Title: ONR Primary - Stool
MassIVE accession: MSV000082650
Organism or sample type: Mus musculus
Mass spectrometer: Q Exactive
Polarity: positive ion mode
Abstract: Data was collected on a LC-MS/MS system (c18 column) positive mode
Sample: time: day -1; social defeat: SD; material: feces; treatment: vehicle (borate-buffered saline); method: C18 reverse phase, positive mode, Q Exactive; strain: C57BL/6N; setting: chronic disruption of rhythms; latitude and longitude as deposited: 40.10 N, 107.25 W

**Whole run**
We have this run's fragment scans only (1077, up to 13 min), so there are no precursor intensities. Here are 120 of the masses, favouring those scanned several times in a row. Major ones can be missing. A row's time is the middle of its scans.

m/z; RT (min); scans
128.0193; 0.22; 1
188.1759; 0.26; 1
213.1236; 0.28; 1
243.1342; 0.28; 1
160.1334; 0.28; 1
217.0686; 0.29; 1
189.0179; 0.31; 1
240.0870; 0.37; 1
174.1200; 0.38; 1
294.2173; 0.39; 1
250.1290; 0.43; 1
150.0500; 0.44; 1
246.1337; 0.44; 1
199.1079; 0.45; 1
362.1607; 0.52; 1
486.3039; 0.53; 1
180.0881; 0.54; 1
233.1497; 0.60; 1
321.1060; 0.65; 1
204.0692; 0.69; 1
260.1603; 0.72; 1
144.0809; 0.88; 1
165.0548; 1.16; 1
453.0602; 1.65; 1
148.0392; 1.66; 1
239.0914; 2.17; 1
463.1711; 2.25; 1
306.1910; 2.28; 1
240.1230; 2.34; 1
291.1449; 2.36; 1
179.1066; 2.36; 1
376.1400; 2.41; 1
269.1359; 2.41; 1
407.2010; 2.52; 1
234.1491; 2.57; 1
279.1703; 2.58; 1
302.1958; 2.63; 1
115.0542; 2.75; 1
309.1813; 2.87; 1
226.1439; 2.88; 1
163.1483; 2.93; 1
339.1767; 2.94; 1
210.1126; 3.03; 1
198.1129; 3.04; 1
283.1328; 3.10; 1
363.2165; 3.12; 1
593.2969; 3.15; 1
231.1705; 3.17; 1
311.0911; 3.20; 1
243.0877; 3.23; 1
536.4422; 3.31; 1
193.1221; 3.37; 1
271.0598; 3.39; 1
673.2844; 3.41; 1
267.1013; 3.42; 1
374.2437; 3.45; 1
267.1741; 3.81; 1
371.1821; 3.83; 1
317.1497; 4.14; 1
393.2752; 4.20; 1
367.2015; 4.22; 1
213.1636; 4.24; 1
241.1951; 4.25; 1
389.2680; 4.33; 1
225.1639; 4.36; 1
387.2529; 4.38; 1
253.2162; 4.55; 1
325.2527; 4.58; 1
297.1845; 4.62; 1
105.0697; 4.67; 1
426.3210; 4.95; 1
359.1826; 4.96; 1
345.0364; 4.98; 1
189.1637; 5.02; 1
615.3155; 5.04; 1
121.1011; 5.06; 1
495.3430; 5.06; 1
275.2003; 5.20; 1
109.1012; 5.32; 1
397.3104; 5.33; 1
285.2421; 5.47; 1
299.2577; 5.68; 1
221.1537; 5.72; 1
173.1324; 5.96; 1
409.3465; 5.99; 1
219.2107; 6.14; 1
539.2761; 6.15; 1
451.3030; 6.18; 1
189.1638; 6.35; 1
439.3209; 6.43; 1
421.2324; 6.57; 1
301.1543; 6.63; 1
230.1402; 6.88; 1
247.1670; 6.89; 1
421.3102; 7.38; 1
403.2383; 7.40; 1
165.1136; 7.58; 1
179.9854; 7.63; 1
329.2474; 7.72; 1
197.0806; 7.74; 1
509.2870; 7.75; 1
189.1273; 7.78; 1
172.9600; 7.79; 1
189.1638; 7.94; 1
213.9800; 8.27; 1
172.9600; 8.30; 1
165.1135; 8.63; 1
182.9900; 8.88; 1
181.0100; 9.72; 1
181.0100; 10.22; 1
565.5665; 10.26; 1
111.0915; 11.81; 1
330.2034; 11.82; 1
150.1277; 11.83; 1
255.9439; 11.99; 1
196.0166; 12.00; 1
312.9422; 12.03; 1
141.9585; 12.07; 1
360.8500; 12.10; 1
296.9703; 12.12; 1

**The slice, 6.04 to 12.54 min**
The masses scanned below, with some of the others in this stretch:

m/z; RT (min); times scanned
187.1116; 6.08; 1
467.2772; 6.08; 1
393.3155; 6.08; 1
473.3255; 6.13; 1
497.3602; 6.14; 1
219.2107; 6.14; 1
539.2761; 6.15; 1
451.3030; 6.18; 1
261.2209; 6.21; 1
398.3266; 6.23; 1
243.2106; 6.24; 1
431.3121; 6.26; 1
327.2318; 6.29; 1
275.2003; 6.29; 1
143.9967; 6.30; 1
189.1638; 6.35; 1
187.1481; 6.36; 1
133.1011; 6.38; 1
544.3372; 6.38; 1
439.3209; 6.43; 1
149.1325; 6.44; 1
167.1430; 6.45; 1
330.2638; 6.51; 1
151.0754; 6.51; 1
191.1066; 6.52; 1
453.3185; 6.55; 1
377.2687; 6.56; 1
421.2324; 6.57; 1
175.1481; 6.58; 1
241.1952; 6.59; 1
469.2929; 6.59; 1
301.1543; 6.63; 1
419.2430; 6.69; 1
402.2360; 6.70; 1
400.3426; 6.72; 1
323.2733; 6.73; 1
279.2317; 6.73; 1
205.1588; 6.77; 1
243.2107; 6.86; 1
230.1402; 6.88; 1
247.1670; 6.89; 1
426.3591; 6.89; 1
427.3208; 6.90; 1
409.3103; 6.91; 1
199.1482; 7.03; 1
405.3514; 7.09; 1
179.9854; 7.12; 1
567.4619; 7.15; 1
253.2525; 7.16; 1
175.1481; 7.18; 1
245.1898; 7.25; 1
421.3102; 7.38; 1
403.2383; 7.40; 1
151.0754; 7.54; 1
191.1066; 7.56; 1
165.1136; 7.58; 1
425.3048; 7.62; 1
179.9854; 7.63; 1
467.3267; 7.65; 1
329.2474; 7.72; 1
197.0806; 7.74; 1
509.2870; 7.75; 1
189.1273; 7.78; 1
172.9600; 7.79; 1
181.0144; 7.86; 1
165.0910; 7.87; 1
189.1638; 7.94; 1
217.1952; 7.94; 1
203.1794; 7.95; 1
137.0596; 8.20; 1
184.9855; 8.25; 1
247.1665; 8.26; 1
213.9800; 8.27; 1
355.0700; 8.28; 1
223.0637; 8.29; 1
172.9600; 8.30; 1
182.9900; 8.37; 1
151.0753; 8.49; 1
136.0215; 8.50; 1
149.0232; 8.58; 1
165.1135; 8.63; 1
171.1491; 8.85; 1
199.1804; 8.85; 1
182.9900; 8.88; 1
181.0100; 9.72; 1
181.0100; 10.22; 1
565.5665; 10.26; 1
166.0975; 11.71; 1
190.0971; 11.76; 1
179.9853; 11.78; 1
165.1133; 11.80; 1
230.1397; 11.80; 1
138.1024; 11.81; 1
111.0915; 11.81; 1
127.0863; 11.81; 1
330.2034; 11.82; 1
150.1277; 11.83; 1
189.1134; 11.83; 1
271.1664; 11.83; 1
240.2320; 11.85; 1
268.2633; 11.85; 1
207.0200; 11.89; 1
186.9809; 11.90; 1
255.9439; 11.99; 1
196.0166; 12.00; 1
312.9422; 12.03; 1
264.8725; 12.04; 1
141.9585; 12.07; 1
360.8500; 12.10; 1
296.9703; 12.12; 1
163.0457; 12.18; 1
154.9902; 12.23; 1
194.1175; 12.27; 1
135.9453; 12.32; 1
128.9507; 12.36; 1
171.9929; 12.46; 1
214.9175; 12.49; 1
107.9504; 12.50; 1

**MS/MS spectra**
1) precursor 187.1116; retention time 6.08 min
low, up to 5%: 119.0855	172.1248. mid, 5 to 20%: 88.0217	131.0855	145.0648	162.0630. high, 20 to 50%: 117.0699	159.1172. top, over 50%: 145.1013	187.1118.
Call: Ion formula C13H15O+; adduct and structure open. (p = 0.99).
Peak assignments: 117.0699: C9H9+ (loss of C4H6O); 119.0855: C9H11+ (loss of C4H4O); 131.0855: C10H11+ (loss of C3H4O); 145.0648: C10H9O+ (loss of C3H6); 145.1013: C11H13+ (loss of C2H2O); 159.1172: C12H15+ (loss of CO); 187.1118: C13H15O+ (precursor)

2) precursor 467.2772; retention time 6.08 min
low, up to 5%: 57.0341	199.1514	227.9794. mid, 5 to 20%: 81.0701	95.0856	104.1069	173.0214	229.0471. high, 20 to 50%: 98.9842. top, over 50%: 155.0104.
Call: Ion formula C22H44O8P+; adduct and structure open. (p = 0.99). Likely class: Glycerophospholipids.
Peak assignments: 81.0701: C6H9+; 95.0856: C7H11+; 98.9842: H4O4P+; 155.0104: C3H8O5P+; 173.0214: C3H10O6P+; 229.0471: C6H14O7P+

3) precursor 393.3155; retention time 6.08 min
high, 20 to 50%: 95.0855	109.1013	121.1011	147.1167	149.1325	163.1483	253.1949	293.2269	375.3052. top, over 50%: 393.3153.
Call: Ion formula C28H41O+; adduct and structure open. (p = 0.90).
Peak assignments: 95.0855: C7H11+; 109.1013: C8H13+; 121.1011: C9H13+; 147.1167: C11H15+; 149.1325: C11H17+; 163.1483: C12H19+; 253.1949: C19H25+ (loss of C9H16O); 293.2269: C22H29+ (loss of C6H12O); 375.3052: C28H39+ (loss of H2O); 393.3153: C28H41O+ (precursor)

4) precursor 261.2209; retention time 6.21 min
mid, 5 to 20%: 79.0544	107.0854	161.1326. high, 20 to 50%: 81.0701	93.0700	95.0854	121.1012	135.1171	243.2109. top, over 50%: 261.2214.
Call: Ion formula C18H29O+; adduct and structure open. (p = 1.00).
Peak assignments: 79.0544: C6H7+ (loss of C12H22O); 81.0701: C6H9+ (loss of C12H20O); 93.0700: C7H9+ (loss of C11H20O); 95.0854: C7H11+ (loss of C11H18O); 107.0854: C8H11+ (loss of C10H18O); 121.1012: C9H13+ (loss of C9H16O); 135.1171: C10H15+ (loss of C8H14O); 161.1326: C12H17+ (loss of C6H12O); 243.2109: C18H27+ (loss of H2O); 261.2214: C18H29O+ (precursor)

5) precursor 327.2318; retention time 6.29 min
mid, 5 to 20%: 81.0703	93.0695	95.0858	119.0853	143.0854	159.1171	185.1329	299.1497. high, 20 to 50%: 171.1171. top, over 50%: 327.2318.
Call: Ion formula C22H31O2+; adduct and structure open. (p = 0.98).
Structure candidates, most likely first: CC(=O)OC1CCC2(C)C(CCC3C4CC(C=O)=CC4(C)CCC32)C1 as [M+H-H2O]+: 0.13; C#CC1(OC(C)=O)CCC2C3CCC4=CCCCC4C3CCC21C as [M+H]+: 0.05; not listed: 0.82
Peak assignments: 81.0703: C6H9+; 93.0695: C7H9+; 95.0858: C7H11+; 119.0853: C9H11+; 143.0854: C11H11+ (loss of C11H20O2); 159.1171: C12H15+ (loss of C10H16O2); 171.1171: C13H15+ (loss of C9H16O2); 185.1329: C14H17+ (loss of C8H14O2); 327.2318: C22H31O2+ (precursor)

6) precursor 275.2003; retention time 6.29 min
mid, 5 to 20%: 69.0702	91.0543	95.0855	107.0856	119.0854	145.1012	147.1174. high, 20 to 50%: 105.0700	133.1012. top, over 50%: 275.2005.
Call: Ion formula C18H27O2+; adduct and structure open. (p = 1.00). Likely class: Fatty Acyls.
Peak assignments: 69.0702: C5H9+; 91.0543: C7H7+ (loss of C11H20O2); 95.0855: C7H11+ (loss of C11H16O2); 105.0700: C8H9+ (loss of C10H18O2); 107.0856: C8H11+ (loss of C10H16O2); 119.0854: C9H11+ (loss of C9H16O2); 133.1012: C10H13+ (loss of C8H14O2); 145.1012: C11H13+ (loss of C7H14O2); 147.1174: C11H15+ (loss of C7H12O2); 275.2005: C18H27O2+ (precursor)

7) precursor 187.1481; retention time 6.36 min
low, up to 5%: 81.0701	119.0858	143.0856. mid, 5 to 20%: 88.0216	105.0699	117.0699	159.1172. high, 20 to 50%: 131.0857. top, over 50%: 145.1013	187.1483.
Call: Ion formula C14H19+; adduct and structure open. (p = 1.00).
Peak assignments: 81.0701: C6H9+ (loss of C8H10); 105.0699: C8H9+ (loss of C6H10); 117.0699: C9H9+ (loss of C5H10); 119.0858: C9H11+ (loss of C5H8); 131.0857: C10H11+ (loss of C4H8); 143.0856: C11H11+ (loss of C3H8); 145.1013: C11H13+ (loss of C3H6); 159.1172: C12H15+ (loss of C2H4); 187.1483: C14H19+ (precursor)

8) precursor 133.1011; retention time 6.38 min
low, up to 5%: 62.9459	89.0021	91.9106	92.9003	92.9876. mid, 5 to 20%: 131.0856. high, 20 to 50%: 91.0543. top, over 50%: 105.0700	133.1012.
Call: Ion formula C10H13+; adduct and structure open. (p = 1.00).
Peak assignments: 91.0543: C7H7+ (loss of C3H6); 105.0700: C8H9+ (loss of C2H4); 133.1012: C10H13+ (precursor)

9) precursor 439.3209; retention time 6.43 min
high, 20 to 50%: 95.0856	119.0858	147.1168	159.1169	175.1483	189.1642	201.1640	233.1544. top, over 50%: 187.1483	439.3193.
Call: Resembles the [M+H-H2O]+ spectrum of 3-Hydroxy-11-ursen-28,13-olide (CC1CCC23CCC4(C)C5(C)CCC6C(C)(C)C(O)CCC6(C)C5C=CC4(OC2=O)C3C1C, m/z 437.3414); the precursor differs by +O -CH2. That gives C29H43O3+. Treat the relationship as a lead only.
Peak assignments: 95.0856: C7H11+; 119.0858: C9H11+; 147.1168: C11H15+; 159.1169: C12H15+; 175.1483: C13H19+; 187.1483: C14H19+; 189.1642: C14H21+; 201.1640: C15H21+; 439.3193: C29H43O3+ (precursor)

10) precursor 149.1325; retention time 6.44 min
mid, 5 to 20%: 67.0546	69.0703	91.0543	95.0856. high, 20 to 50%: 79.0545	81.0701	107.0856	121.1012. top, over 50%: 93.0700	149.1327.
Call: Ion formula C11H17+; adduct and structure open. (p = 1.00).
Peak assignments: 67.0546: C5H7+ (loss of C6H10); 69.0703: C5H9+ (loss of C6H8); 79.0545: C6H7+ (loss of C5H10); 81.0701: C6H9+ (loss of C5H8); 91.0543: C7H7+ (loss of C4H10); 93.0700: C7H9+ (loss of C4H8); 95.0856: C7H11+ (loss of C4H6); 107.0856: C8H11+ (loss of C3H6); 121.1012: C9H13+ (loss of C2H4); 149.1327: C11H17+ (precursor)

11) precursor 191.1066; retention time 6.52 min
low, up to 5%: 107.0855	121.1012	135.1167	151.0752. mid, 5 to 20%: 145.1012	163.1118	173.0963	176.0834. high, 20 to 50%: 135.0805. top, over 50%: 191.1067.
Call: Ion formula C12H15O2+; adduct and structure open. (p = 1.00).
Peak assignments: 107.0855: C8H11+ (loss of C4H4O2); 121.1012: C9H13+ (loss of C3H2O2); 135.0805: C9H11O+ (loss of C3H4O); 135.1167: C10H15+ (loss of C2O2); 145.1012: C11H13+ (loss of CH2O2); 151.0752: C9H11O2+ (loss of C3H4); 163.1118: C11H15O+ (loss of CO); 173.0963: C12H13O+ (loss of H2O); 176.0834: C11H12O2+•; 191.1067: C12H15O2+ (precursor)

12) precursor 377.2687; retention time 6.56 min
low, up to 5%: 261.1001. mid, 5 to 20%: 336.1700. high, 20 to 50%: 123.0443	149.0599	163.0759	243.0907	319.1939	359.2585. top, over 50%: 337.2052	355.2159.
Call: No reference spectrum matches. Formula: undetermined. Neutral losses: H2O to 359.2585. Fragments with one fitting formula: 123.0443 C7H7O2+.

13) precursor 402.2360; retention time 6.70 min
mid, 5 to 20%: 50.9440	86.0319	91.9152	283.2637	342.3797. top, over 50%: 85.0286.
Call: Best ion formula, uncertain: C20H33N3NaO4+. (p = 0.62).
Structure candidates for C20H33N3O4 [M+Na]+, most likely first: Celiprolol, CCN(CC)C(=O)Nc1ccc(OCC(O)CNC(C)(C)C)c(C(C)=O)c1: 0.49; not listed: 0.51
Peak assignments: 85.0286: C4H5O2+

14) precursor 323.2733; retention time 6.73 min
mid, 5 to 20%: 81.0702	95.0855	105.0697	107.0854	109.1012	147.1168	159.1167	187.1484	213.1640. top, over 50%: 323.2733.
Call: Ion formula C24H35+; adduct and structure open. (p = 0.94).
Peak assignments: 81.0702: C6H9+; 95.0855: C7H11+; 105.0697: C8H9+; 107.0854: C8H11+; 109.1012: C8H13+; 147.1168: C11H15+ (loss of C13H20); 159.1167: C12H15+ (loss of C12H20); 187.1484: C14H19+ (loss of C10H16); 213.1640: C16H21+ (loss of C8H14); 323.2733: C24H35+ (precursor)

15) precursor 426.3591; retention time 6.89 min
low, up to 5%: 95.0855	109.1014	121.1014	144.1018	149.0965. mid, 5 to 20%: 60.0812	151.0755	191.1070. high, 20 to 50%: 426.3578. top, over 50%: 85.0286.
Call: acylcarnitine; CAR 18:1; C25H47NO4; [M+H]+. Double-bond position and branching are not determined.
Peak assignments: 60.0812: C3H10N+; 85.0286: C4H5O2+; 151.0755: C9H11O2+; 191.1070: C12H15O2+; 426.3578: C25H48NO4+ (precursor)

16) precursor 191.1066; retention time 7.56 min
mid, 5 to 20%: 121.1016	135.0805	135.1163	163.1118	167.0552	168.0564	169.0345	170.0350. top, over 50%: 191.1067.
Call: Ion formula C12H15O2+; adduct and structure open. (p = 0.94).
Structure candidates for C12H14O2 [M+H]+, most likely first: 3,6,8-trimethyl-3,4-dihydrochromen-2-one, Cc1cc(C)c2c(c1)CC(C)C(=O)O2: 0.11; 2-methyl-3-[5-(2-methylcyclopropyl)furan-2-yl]prop-2-enal, CC(C=O)=Cc1ccc(C2CC2C)o1: 0.07; 2-(6-oxocyclohexen-1-yl)cyclohex-2-en-1-one, O=C1CCCC=C1C1=CCCCC1=O: 0.05; not listed: 0.77
Peak assignments: 121.1016: C9H13+ (loss of C3H2O2); 135.0805: C9H11O+ (loss of C3H4O); 135.1163: C10H15+ (loss of C2O2); 163.1118: C11H15O+ (loss of CO); 191.1067: C12H15O2+ (precursor)

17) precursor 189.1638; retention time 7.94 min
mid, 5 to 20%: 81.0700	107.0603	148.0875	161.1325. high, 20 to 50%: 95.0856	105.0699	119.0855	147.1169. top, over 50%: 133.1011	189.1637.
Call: Ion formula C14H21+; adduct and structure open. (p = 1.00).
Structure candidates for C14H22O [M+H-H2O]+, most likely first: C=C(C)C1CCC2(C)CCC(O)C=C2C1: 0.09; CC1=CC2(C=CC(C)O2)C(C(C)C)CC1: 0.03; 7,7-dimethyl-6-methylidenetricyclo[6.2.1.01,5]undecan-3-ol, C=C1C2CC(O)CC23CCC(C3)C1(C)C: 0.03; not listed: 0.85
Peak assignments: 81.0700: C6H9+ (loss of C8H12); 95.0856: C7H11+ (loss of C7H10); 105.0699: C8H9+ (loss of C6H12); 119.0855: C9H11+ (loss of C5H10); 133.1011: C10H13+ (loss of C4H8); 147.1169: C11H15+ (loss of C3H6); 161.1325: C12H17+ (loss of C2H4); 189.1637: C14H21+ (precursor)

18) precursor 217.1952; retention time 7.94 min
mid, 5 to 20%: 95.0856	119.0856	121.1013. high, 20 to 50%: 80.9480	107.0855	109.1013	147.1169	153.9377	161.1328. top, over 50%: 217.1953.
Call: Ion formula C16H25+; adduct and structure open. (p = 1.00).
Peak assignments: 95.0856: C7H11+ (loss of C9H14); 107.0855: C8H11+ (loss of C8H14); 109.1013: C8H13+ (loss of C8H12); 119.0856: C9H11+ (loss of C7H14); 121.1013: C9H13+ (loss of C7H12); 147.1169: C11H15+ (loss of C5H10); 161.1328: C12H17+ (loss of C4H8); 217.1953: C16H25+ (precursor)

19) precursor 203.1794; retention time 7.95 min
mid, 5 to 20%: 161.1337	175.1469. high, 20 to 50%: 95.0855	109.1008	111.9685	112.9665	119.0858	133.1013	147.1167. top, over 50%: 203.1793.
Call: Ion formula C15H23+; adduct and structure open. (p = 1.00).
Peak assignments: 95.0855: C7H11+ (loss of C8H12); 109.1008: C8H13+ (loss of C7H10); 119.0858: C9H11+ (loss of C6H12); 133.1013: C10H13+ (loss of C5H10); 147.1167: C11H15+ (loss of C4H8); 203.1793: C15H23+ (precursor)

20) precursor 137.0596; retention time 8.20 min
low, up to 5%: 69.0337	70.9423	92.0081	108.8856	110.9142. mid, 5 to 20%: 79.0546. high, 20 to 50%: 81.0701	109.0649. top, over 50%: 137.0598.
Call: Ion formula C8H9O2+; adduct and structure open. (p = 1.00).
Peak assignments: 69.0337: C4H5O+ (loss of C4H4O); 79.0546: C6H7+ (loss of C2H2O2); 81.0701: C6H9+ (loss of C2O2); 109.0649: C7H9O+ (loss of CO); 137.0598: C8H9O2+ (precursor)

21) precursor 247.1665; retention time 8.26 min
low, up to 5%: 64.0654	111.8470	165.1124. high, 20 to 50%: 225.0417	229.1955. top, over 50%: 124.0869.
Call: Ion formula C12H19N6+; adduct and structure open. This ion alone may not settle the call. (p = 0.92).
Peak assignments: 124.0869: C6H10N3+ (loss of C6H9N3)

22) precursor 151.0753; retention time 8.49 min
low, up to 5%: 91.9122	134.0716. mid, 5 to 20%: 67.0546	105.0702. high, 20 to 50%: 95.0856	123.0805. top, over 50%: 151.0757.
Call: Ion formula C9H11O2+; adduct and structure open. (p = 1.00).
Peak assignments: 67.0546: C5H7+ (loss of C4H4O2); 95.0856: C7H11+ (loss of C2O2); 105.0702: C8H9+ (loss of CH2O2); 123.0805: C8H11O+ (loss of CO); 151.0757: C9H11O2+ (precursor)

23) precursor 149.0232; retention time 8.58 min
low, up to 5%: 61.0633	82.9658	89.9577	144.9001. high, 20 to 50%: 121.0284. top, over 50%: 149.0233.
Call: Ion formula C8H5O3+; adduct and structure open. (p = 0.96).
Peak assignments: 121.0284: C7H5O2+ (loss of CO); 149.0233: C8H5O3+ (precursor)

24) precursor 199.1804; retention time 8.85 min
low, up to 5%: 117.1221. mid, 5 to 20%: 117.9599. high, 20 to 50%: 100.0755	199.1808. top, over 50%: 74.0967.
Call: C11H23N2O+; most likely C11H22N2O as [M+H]+. No structure assigned. (p = 0.94). Likely class: Organic carbonic acids and derivatives.
Structure candidates for C11H22N2O [M+H]+, most likely first: 3-cyclohexyl-1,1-diethylurea, CCN(CC)C(=O)NC1CCCCC1: 0.42; not listed: 0.58
Peak assignments: 74.0967: C4H12N+ (loss of C7H11NO); 100.0755: C5H10NO+ (loss of C6H13N); 199.1808: C11H23N2O+ (precursor)

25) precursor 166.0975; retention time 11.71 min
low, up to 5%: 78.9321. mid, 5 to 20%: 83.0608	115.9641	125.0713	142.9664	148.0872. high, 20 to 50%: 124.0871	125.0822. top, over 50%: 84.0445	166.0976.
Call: Ion formula C8H12N3O+; adduct and structure open. (p = 1.00).
Peak assignments: 83.0608: C4H7N2+ (loss of C4H5NO); 84.0445: C4H6NO+ (loss of C4H6N2); 124.0871: C6H10N3+ (loss of C2H2O); 125.0713: C6H9N2O+ (loss of C2H3N); 148.0872: C8H10N3+ (loss of H2O); 166.0976: C8H12N3O+ (precursor)

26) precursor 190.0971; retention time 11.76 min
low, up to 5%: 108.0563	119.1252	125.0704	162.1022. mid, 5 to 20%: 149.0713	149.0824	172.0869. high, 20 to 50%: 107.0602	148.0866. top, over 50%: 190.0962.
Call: C10H12N3O+; most likely C10H11N3O as [M+H]+. No structure assigned. (p = 0.76).
Structure candidates for C10H11N3O [M+H]+, most likely first: Cc1cc(C)n2c(=O)cc(C)nc2n1 (in silico): 0.10; not listed: 0.90
Peak assignments: 107.0602: C6H7N2+ (loss of C4H5NO); 108.0563: C5H6N3+ (loss of C5H6O); 125.0704: C6H9N2O+ (loss of C4H3N); 148.0866: C8H10N3+ (loss of C2H2O); 149.0713: C8H9N2O+ (loss of C2H3N); 162.1022: C9H12N3+ (loss of CO); 172.0869: C10H10N3+ (loss of H2O); 190.0962: C10H12N3O+ (precursor)

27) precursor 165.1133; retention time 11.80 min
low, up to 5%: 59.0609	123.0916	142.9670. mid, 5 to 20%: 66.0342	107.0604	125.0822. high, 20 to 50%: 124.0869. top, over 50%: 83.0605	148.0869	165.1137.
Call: Ion formula C8H13N4+; adduct and structure open. (p = 1.00).
Peak assignments: 59.0609: C2H7N2+ (loss of C6H6N2); 66.0342: C4H4N+ (loss of C4H9N3); 83.0605: C4H7N2+ (loss of C4H6N2); 107.0604: C6H7N2+ (loss of C2H6N2); 123.0916: C7H11N2+ (loss of CH2N2); 124.0869: C6H10N3+ (loss of C2H3N); 125.0822: C5H9N4+ (loss of C3H4); 148.0869: C8H10N3+ (loss of NH3); 165.1137: C8H13N4+ (precursor)

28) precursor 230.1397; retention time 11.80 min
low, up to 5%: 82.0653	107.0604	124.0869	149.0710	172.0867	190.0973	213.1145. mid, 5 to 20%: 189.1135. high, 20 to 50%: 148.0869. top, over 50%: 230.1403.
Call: Ion formula C12H16N5+; adduct and structure open. (p = 1.00). Likely class: Diazines.
Peak assignments: 107.0604: C6H7N2+ (loss of C6H9N3); 124.0869: C6H10N3+ (loss of C6H6N2); 148.0869: C8H10N3+ (loss of C4H6N2); 172.0867: C10H10N3+ (loss of C2H6N2); 189.1135: C10H13N4+ (loss of C2H3N); 213.1145: C12H13N4+ (loss of NH3); 230.1403: C12H16N5+ (precursor)

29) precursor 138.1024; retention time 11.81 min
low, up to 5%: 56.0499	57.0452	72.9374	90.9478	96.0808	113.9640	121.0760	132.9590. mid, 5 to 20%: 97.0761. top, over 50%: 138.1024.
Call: Ion formula C7H12N3+; adduct and structure open. (p = 0.99).
Peak assignments: 56.0499: C3H6N+ (loss of C4H6N2); 57.0452: C2H5N2+ (loss of C5H7N); 96.0808: C6H10N+ (loss of CH2N2); 97.0761: C5H9N2+ (loss of C2H3N); 121.0760: C7H9N2+ (loss of NH3); 138.1024: C7H12N3+ (precursor)

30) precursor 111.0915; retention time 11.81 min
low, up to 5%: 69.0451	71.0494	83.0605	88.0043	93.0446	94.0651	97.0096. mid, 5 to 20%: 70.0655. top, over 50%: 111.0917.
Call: Ion formula C6H11N2+; adduct and structure open. (p = 1.00).
Peak assignments: 69.0451: C3H5N2+ (loss of C3H6); 70.0655: C4H8N+ (loss of C2H3N); 83.0605: C4H7N2+ (loss of C2H4); 111.0917: C6H11N2+ (precursor)

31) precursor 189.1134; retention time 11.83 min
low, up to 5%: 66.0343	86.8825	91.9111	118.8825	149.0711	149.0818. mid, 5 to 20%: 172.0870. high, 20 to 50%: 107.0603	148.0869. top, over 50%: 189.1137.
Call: Ion formula C10H13N4+; adduct and structure open. Possibly formed in the source. (p = 0.99).
Peak assignments: 107.0603: C6H7N2+ (loss of C4H6N2); 148.0869: C8H10N3+ (loss of C2H3N); 172.0870: C10H10N3+ (loss of NH3); 189.1137: C10H13N4+ (precursor)

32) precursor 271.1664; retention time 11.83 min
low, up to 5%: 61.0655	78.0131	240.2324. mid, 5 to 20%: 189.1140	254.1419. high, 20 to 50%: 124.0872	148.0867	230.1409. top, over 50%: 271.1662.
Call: Best ion formula, uncertain: C14H19N6+. (p = 0.58).
Peak assignments: 124.0872: C6H10N3+ (loss of C8H9N3); 148.0867: C8H10N3+ (loss of C6H9N3); 189.1140: C10H13N4+ (loss of C4H6N2); 230.1409: C12H16N5+ (loss of C2H3N); 271.1662: C14H19N6+ (precursor)

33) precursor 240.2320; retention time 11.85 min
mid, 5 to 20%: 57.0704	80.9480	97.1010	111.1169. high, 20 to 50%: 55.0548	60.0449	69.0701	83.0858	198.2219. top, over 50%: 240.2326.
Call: Ion formula C15H30NO+; adduct and structure open. (p = 1.00).
Peak assignments: 55.0548: C4H7+ (loss of C11H23NO); 57.0704: C4H9+ (loss of C11H21NO); 60.0449: C2H6NO+ (loss of C13H24); 69.0701: C5H9+ (loss of C10H21NO); 83.0858: C6H11+ (loss of C9H19NO); 97.1010: C7H13+ (loss of C8H17NO); 111.1169: C8H15+ (loss of C7H15NO); 198.2219: C13H28N+ (loss of C2H2O); 240.2326: C15H30NO+ (precursor)

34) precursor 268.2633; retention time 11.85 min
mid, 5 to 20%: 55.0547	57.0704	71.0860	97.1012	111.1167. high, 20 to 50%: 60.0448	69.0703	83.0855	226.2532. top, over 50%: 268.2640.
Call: Best ion formula, uncertain: C17H34NO+. (p = 0.88).
Peak assignments: 55.0547: C4H7+; 57.0704: C4H9+; 60.0448: C2H6NO+; 69.0703: C5H9+ (loss of C12H25NO); 71.0860: C5H11+ (loss of C12H23NO); 83.0855: C6H11+ (loss of C11H23NO); 97.1012: C7H13+ (loss of C10H21NO); 111.1167: C8H15+ (loss of C9H19NO); 226.2532: C15H32N+ (loss of C2H2O); 268.2640: C17H34NO+ (precursor)

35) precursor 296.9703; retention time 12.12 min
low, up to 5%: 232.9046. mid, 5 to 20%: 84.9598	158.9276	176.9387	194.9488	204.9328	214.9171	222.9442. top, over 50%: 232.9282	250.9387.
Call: Likely inorganic or metal-containing ion. (p = 0.80)

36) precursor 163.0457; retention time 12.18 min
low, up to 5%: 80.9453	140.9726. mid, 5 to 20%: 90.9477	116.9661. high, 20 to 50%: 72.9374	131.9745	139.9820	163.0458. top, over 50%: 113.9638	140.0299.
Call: Likely inorganic or metal-containing ion. (p = 0.80)

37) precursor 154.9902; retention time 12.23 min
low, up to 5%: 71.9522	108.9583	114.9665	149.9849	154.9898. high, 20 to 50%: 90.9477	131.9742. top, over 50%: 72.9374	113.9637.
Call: Likely inorganic or metal-containing ion. (p = 0.80)

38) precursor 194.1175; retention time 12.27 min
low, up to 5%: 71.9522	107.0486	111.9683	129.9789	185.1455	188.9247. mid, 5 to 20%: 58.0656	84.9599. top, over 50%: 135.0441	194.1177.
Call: [M]+ of C11H16NO2; best candidate, uncertain: (4-carboxyphenyl)methyl-trimethylazanium, C[N+](C)(C)Cc1ccc(C(=O)O)cc1. (p = 0.57).
Structure candidates for C11H16NO2 [M]+, most likely first: (4-carboxyphenyl)methyl-trimethylazanium, C[N+](C)(C)Cc1ccc(C(=O)O)cc1: 0.57; (3-carboxyphenyl)methyl-trimethylazanium, C[N+](C)(C)Cc1cccc(C(=O)O)c1: 0.06; not listed: 0.37
Peak assignments: 58.0656: C3H8N+ (loss of C8H8O2); 135.0441: C8H7O2+ (loss of C3H9N); 194.1177: C11H16NO2+ (precursor)

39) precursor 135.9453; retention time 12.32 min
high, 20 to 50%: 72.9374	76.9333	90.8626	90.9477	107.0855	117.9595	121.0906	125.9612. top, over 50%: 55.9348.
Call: Likely inorganic or metal-containing ion. (p = 0.80)

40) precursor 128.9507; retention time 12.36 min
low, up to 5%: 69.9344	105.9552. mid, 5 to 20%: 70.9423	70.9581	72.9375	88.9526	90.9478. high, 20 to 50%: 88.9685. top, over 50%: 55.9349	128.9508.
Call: Likely inorganic or metal-containing ion. (p = 0.80)

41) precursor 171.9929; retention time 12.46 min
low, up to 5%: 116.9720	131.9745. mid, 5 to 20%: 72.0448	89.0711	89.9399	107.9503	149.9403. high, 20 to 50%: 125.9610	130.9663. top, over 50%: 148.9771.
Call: Likely inorganic or metal-containing ion. (p = 0.80)

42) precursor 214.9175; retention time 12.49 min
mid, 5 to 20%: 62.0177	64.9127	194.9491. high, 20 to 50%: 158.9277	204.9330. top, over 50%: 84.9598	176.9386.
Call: Likely inorganic or metal-containing ion. (p = 0.80)

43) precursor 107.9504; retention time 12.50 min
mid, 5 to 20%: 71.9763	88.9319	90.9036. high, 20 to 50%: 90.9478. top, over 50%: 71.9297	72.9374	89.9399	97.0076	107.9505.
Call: Likely inorganic or metal-containing ion. (p = 0.80)

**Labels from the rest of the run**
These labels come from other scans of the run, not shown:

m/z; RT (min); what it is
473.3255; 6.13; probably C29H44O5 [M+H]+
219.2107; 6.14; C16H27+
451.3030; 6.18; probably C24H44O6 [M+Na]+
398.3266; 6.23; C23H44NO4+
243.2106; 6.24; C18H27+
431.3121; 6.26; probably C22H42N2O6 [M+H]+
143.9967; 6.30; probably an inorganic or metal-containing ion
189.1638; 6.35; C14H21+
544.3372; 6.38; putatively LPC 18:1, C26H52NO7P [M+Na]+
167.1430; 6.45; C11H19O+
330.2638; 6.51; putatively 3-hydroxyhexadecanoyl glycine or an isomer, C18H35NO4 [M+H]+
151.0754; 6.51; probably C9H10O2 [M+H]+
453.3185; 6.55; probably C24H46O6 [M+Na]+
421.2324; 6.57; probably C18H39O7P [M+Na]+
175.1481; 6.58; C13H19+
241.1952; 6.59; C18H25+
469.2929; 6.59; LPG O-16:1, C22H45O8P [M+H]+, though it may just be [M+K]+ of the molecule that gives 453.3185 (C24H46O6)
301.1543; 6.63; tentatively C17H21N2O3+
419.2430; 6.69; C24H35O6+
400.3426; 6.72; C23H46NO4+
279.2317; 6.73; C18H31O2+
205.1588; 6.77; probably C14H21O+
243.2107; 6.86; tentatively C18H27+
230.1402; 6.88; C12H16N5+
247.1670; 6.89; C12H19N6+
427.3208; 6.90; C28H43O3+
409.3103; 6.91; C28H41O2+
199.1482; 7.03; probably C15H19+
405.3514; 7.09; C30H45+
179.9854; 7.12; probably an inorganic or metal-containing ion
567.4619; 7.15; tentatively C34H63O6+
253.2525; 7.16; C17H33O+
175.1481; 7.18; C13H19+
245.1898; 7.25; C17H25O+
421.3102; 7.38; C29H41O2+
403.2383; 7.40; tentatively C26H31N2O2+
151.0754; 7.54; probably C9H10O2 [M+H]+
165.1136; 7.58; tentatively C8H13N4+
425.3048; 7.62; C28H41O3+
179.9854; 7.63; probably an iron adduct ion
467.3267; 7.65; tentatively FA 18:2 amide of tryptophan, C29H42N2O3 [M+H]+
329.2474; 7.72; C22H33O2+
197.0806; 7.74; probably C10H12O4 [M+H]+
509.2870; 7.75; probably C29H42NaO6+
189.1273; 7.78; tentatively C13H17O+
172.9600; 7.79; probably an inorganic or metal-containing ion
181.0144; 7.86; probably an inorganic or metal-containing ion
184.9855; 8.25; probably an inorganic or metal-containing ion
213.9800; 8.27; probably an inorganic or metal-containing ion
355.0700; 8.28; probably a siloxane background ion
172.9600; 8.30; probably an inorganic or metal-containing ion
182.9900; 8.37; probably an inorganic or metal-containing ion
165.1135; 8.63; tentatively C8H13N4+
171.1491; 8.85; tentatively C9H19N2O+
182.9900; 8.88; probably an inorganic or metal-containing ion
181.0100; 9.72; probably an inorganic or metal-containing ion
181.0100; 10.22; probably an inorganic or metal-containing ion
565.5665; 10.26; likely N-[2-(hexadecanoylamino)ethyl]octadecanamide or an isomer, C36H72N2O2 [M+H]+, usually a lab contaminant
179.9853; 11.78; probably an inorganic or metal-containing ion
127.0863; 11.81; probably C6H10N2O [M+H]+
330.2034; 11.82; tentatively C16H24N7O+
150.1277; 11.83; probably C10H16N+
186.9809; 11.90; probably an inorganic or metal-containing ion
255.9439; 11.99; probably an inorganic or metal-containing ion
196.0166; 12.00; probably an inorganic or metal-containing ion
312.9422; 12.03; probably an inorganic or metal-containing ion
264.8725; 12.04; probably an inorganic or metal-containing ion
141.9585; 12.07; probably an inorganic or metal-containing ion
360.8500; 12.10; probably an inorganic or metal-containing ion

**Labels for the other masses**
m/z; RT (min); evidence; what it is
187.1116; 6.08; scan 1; C13H15O+
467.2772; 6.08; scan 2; C22H44O8P+
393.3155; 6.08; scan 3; C28H41O+
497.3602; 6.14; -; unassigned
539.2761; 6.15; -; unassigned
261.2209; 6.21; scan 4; C18H29O+
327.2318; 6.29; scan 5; C22H31O2+
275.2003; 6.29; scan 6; C18H27O2+
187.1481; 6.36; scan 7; C14H19+
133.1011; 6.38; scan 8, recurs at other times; C10H13+ (perhaps background, or a peak's tail)
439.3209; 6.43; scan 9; C29H43O3+
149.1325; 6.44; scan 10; C11H17+
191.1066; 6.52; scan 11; C12H15O2+
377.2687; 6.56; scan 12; unassigned
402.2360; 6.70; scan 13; tentatively C20H33N3NaO4+
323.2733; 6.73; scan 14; C24H35+
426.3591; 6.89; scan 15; CAR 18:1, C25H47NO4 [M+H]+
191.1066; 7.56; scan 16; C12H15O2+
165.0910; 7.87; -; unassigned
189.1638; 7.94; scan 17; C14H21+
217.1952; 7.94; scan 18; C16H25+
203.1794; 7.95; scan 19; C15H23+
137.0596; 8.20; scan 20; C8H9O2+
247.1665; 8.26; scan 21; probably C12H19N6+
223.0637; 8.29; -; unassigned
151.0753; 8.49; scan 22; C9H11O2+
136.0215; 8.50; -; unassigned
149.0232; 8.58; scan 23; C8H5O3+
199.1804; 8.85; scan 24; probably C11H22N2O [M+H]+
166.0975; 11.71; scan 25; C8H12N3O+
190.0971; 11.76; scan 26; probably C10H11N3O [M+H]+
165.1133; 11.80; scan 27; C8H13N4+
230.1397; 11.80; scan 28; C12H16N5+
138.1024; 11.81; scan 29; C7H12N3+
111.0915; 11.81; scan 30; C6H11N2+
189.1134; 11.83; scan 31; C10H13N4+
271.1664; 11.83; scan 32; tentatively C14H19N6+
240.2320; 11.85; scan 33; C15H30NO+
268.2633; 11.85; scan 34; tentatively C17H34NO+
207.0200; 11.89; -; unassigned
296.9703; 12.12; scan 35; probably an inorganic or metal-containing ion
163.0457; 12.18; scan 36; probably an inorganic or metal-containing ion
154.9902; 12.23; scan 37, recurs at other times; probably an inorganic or metal-containing ion (perhaps background, or a peak's tail)
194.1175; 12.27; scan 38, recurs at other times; tentatively (4-carboxyphenyl)methyl-trimethylazanium, C11H16NO2 [M]+, usually a lab contaminant (perhaps background, or a peak's tail)
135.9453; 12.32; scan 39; probably an inorganic or metal-containing ion
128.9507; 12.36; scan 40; probably an inorganic or metal-containing ion
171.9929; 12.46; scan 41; probably an inorganic or metal-containing ion
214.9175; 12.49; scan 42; probably an inorganic or metal-containing ion
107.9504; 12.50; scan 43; probably an inorganic or metal-containing ion